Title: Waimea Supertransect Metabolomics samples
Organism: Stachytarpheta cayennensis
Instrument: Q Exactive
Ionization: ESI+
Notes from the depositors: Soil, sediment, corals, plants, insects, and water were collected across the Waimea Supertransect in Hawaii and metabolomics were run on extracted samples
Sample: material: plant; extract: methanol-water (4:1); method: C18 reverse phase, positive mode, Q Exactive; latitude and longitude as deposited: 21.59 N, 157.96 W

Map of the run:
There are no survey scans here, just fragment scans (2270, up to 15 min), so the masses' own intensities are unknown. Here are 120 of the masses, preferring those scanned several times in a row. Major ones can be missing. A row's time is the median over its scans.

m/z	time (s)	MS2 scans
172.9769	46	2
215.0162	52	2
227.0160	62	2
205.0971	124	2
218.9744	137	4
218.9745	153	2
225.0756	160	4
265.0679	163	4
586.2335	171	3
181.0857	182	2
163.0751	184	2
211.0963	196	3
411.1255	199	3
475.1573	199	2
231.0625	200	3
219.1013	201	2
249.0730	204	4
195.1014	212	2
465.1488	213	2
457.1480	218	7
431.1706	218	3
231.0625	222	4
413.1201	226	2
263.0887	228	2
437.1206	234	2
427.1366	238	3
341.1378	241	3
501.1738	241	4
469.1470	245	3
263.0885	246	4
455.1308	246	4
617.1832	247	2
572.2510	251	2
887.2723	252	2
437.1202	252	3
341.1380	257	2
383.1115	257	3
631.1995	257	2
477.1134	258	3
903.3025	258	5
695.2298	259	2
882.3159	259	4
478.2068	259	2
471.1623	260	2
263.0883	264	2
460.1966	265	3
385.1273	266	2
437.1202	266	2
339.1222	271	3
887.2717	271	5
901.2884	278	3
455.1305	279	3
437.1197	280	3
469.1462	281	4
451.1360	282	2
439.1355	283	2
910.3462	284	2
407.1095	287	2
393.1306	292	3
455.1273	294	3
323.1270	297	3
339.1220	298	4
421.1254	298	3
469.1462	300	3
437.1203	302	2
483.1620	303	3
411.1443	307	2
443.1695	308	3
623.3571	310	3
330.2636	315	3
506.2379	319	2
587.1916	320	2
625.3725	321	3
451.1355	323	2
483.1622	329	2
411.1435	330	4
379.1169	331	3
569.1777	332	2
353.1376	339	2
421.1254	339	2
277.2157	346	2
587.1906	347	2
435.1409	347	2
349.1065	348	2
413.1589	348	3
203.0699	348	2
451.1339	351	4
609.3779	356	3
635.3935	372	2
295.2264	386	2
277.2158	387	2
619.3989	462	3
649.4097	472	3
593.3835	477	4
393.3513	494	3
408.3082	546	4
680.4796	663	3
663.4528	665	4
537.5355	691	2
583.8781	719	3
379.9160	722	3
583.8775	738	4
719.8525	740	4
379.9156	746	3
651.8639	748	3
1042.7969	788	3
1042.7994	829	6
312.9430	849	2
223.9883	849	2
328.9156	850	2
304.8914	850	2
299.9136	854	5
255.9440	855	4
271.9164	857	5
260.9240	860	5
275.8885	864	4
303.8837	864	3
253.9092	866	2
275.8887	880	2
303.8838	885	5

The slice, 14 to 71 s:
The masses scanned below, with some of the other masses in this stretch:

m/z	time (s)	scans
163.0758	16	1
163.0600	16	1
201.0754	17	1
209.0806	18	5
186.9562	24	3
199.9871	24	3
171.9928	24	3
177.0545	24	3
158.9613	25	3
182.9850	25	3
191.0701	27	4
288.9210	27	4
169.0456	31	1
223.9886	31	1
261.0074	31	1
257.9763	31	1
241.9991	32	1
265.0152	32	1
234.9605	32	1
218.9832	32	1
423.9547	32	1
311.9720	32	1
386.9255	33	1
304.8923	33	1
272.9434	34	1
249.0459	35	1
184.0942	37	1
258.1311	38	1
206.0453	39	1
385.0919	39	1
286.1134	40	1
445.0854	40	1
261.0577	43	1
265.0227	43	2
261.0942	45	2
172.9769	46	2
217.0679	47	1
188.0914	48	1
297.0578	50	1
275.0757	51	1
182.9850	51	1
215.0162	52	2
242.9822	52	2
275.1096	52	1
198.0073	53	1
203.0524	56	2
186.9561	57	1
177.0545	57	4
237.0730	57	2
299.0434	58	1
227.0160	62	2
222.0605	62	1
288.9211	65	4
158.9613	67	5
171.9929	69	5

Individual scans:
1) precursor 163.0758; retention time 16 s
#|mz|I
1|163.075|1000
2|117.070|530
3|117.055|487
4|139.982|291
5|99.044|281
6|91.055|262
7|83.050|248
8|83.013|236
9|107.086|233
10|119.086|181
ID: Composition C10H11O2+; not identified further.

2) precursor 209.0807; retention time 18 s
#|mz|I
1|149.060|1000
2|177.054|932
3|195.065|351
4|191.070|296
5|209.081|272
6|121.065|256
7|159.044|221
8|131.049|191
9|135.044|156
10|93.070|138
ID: Composition C11H13O4+; not identified further.

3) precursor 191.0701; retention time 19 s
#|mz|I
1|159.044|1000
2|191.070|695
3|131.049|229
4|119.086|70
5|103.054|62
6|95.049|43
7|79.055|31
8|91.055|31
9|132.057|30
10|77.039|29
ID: Level 3: related to the [M+H-H2O]+ ion of Sinapyl alcohol, COc1cc(C=CCO)cc(OC)c1O, with -H2 (-2.0157 Da). That gives C11H11O3+. The link is tentative.

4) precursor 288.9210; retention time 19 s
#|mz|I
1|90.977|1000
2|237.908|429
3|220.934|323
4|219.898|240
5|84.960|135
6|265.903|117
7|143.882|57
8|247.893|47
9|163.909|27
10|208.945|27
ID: Reads as inorganic or metal-containing ion.

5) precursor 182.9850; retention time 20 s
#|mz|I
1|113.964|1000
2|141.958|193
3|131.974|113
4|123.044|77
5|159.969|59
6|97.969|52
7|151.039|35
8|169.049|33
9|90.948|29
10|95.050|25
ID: Reads as inorganic or metal-containing ion.

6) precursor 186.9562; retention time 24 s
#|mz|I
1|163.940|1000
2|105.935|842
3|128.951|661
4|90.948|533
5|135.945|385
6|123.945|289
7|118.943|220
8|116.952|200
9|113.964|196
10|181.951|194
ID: Reads as inorganic or metal-containing ion.

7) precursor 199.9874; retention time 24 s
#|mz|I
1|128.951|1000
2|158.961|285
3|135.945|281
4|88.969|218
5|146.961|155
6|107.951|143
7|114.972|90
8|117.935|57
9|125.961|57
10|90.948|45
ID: Reads as inorganic or metal-containing ion.

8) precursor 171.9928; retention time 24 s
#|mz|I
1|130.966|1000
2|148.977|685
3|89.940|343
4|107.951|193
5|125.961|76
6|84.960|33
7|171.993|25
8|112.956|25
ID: Reads as inorganic or metal-containing ion.

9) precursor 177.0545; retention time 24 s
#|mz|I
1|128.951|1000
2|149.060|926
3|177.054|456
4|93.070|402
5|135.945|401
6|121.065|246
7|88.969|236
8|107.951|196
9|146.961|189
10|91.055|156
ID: Neutral losses: CO to 149.060, C3H2O3 to 91.055. Ion formula probably C10H9O3+.

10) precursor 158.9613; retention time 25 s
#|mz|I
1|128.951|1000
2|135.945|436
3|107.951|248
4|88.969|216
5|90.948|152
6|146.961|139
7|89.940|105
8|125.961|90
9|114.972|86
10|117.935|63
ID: Reads as inorganic or metal-containing ion.

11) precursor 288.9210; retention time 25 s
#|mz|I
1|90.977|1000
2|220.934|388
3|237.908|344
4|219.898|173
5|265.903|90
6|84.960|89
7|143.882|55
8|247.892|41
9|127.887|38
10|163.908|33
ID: Reads as inorganic or metal-containing ion.

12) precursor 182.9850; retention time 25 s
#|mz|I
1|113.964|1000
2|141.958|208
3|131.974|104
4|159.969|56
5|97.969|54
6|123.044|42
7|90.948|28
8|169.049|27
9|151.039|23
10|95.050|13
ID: Reads as inorganic or metal-containing ion.

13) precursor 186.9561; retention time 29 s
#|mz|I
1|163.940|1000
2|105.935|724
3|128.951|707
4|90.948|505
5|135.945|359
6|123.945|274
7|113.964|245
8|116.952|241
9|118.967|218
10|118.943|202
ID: Reads as inorganic or metal-containing ion.

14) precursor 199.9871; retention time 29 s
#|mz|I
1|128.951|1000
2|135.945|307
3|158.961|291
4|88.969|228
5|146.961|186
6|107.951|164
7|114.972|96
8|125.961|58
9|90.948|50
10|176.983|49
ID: Reads as inorganic or metal-containing ion.

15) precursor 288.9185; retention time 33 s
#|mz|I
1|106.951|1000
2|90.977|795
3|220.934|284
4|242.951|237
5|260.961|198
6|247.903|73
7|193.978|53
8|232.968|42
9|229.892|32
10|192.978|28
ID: Reads as inorganic or metal-containing ion.

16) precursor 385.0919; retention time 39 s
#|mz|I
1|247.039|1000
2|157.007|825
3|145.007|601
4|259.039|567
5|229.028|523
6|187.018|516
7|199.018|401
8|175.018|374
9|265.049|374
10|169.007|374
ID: No confident formula. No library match.

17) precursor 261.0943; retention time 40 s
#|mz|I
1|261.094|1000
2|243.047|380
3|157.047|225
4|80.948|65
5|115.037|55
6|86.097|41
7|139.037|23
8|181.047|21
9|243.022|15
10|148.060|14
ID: Neutral losses: C6H10O4 to 115.037. By mass alone: 86.097 C5H12N+. No confident formula. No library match.

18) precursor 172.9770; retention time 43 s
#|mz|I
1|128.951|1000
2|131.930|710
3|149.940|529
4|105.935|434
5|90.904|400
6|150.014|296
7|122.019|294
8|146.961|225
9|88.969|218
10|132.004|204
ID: Reads as inorganic or metal-containing ion.

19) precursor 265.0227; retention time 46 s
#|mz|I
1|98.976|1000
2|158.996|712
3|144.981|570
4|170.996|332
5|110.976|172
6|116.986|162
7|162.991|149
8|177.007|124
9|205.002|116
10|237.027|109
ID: Likely calcium adduct ion: CaC7H13O8+.

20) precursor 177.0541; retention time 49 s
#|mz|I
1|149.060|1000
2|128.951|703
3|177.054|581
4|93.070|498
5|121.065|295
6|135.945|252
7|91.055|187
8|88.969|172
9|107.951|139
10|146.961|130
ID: Neutral losses: CO to 149.060, C3H2O3 to 91.055. Ion formula probably C10H9O3+.

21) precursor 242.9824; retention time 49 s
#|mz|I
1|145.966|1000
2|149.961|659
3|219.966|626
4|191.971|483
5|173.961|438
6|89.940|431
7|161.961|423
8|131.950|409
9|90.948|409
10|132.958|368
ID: Reads as inorganic or metal-containing ion.

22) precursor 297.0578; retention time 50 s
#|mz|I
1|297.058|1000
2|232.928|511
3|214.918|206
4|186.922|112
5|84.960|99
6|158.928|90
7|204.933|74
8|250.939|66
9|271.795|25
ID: Composition C11H14NaO8+; not identified further. This ion alone may not settle the call.

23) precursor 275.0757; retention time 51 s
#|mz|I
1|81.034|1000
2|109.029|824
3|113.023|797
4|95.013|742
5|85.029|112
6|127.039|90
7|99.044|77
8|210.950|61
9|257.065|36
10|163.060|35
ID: Ion C11H15O8+, likely [M+H]+ of C11H14O8; structure open.
Chance of each structure for C11H14O8 [M+H]+:
- O=C(OC1C(O)C(O)C(O)C(O)C1O)c1ccco1 (in silico) 0.17
- O=C(OCC1OC(O)C(O)C(O)C1O)c1ccco1 (in silico) 0.03
- something else 0.80

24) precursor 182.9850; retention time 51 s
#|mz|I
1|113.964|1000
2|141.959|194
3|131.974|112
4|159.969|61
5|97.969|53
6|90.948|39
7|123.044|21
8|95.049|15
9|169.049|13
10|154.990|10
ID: Reads as inorganic or metal-containing ion.

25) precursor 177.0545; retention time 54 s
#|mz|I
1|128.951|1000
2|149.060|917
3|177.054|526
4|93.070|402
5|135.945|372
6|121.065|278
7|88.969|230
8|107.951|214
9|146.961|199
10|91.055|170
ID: Neutral losses: CO to 149.060, C3H2O3 to 91.055. Ion formula probably C10H9O3+.

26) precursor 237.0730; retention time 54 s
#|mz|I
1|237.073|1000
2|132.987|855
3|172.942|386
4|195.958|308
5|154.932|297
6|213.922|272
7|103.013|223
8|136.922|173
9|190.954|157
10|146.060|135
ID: Reads as inorganic or metal-containing ion.

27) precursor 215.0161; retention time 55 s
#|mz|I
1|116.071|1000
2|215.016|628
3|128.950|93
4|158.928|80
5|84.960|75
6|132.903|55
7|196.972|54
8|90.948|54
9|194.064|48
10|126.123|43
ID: Ion formula probably C6H8NaO7+. Much of the strong signal is not assigned to this ion.

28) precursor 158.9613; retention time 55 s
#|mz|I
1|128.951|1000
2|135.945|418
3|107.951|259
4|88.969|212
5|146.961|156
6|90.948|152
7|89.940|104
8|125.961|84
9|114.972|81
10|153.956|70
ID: Reads as salt cluster ion.

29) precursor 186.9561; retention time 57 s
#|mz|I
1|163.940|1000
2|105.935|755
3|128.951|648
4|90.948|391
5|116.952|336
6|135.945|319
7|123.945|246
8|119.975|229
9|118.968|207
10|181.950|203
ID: Reads as inorganic or metal-containing ion.

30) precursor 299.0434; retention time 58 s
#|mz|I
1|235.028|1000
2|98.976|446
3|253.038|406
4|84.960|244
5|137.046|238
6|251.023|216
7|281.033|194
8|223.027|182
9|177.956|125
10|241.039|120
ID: Neutral losses: H2O to 281.033, CH2O2 to 253.038, CH2O2 + H2O to 235.028. By mass alone: 137.046 C5H5N4O+. No confident formula. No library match.

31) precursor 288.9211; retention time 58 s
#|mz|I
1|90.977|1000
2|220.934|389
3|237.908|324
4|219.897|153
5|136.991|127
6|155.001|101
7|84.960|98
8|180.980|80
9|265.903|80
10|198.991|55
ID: Reads as inorganic or metal-containing ion.

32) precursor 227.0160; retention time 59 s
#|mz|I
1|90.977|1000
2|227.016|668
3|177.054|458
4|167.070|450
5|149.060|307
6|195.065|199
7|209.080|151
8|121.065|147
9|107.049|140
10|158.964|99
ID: Ion formula probably C7H8NaO7+. Much of the strong signal is not assigned to this ion.

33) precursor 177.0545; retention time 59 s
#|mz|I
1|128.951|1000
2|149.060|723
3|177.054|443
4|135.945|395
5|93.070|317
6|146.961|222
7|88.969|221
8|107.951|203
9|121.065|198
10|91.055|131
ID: Neutral losses: CO to 149.060, C3H2O3 to 91.055. Ion formula probably C10H9O3+. Much of the strong signal is not assigned to this ion.

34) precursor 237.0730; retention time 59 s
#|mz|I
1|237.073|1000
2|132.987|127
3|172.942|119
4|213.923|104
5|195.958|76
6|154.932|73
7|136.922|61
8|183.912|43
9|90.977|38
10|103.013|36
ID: Reads as inorganic or metal-containing ion.

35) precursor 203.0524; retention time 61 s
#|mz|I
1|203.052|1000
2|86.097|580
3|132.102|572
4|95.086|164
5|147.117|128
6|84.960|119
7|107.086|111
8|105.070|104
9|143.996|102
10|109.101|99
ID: By mass alone: 105.070 C8H9+. No confident formula. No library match.

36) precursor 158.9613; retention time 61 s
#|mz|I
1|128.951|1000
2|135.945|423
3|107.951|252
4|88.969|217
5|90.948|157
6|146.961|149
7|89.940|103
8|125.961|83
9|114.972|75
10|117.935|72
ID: Reads as salt cluster ion.

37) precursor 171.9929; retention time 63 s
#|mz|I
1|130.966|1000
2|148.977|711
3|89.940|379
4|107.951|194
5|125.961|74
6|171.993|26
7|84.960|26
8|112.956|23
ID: Reads as inorganic or metal-containing ion.

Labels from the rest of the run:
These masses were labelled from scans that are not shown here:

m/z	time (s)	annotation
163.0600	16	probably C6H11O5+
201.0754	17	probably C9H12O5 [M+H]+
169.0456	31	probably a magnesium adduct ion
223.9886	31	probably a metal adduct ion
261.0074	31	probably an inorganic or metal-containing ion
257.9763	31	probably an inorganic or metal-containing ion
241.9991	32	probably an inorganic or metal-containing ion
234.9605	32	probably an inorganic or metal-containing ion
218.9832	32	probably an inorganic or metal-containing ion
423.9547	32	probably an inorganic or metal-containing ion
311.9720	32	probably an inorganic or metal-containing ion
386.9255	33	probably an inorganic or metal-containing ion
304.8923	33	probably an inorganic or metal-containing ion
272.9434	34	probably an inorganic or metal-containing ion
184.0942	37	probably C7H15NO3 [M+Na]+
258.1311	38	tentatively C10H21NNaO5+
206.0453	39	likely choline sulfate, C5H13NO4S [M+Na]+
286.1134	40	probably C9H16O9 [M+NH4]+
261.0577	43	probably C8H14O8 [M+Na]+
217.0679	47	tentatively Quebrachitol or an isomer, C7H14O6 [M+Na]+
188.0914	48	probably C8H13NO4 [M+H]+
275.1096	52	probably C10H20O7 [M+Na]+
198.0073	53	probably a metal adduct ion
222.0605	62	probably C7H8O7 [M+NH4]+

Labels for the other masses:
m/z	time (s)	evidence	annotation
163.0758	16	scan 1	C10H11O2+
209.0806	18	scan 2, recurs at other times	C11H13O4+ (perhaps background, or a peak's tail)
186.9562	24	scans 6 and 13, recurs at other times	probably an inorganic or metal-containing ion (perhaps background, or a peak's tail)
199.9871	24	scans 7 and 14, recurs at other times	probably an inorganic or metal-containing ion (perhaps background, or a peak's tail)
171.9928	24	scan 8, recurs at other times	probably an inorganic or metal-containing ion (perhaps background, or a peak's tail)
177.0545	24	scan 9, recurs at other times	tentatively C10H9O3+ (perhaps background, or a peak's tail)
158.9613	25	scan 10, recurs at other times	probably an inorganic or metal-containing ion (perhaps background, or a peak's tail)
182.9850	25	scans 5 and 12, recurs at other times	probably an inorganic or metal-containing ion (perhaps background, or a peak's tail)
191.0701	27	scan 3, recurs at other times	C11H11O3+ (perhaps background, or a peak's tail)
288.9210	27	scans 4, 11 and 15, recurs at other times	probably an inorganic or metal-containing ion (perhaps background, or a peak's tail)
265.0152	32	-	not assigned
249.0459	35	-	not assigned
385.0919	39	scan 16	not assigned
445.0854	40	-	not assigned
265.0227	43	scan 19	probably a calcium adduct ion
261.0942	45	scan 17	not assigned
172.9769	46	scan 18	probably an inorganic or metal-containing ion
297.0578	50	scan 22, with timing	probably [M+Na]+ of the molecule that gives 275.0757 (C11H14O8)
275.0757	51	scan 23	probably C11H14O8 [M+H]+
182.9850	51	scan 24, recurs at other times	probably an inorganic or metal-containing ion (perhaps background, or a peak's tail)
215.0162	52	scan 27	tentatively C6H8NaO7+ (the spectrum may be mixed)
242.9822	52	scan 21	probably an inorganic or metal-containing ion
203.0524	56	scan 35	not assigned
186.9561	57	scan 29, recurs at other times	probably an inorganic or metal-containing ion (perhaps background, or a peak's tail)
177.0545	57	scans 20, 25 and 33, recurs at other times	tentatively C10H9O3+ (perhaps background, or a peak's tail)
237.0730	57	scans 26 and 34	probably an inorganic or metal-containing ion
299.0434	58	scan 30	not assigned
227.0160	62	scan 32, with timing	probably [M+Na]+ of the molecule that gives 222.0605 (C7H8O7)
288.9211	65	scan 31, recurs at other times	probably an inorganic or metal-containing ion (perhaps background, or a peak's tail)
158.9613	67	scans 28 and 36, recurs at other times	probably a salt cluster ion (perhaps background, or a peak's tail)
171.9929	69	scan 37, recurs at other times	probably an inorganic or metal-containing ion (perhaps background, or a peak's tail)

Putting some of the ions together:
- At 51 s, 2 masses probably come from one molecule, C11H14O8: 275.0757 [M+H]+ and 297.0578 [M+Na]+.
- At 62 s, 2 masses probably come from one molecule, C7H8O7: 222.0605 [M+NH4]+ and 227.0160 [M+Na]+.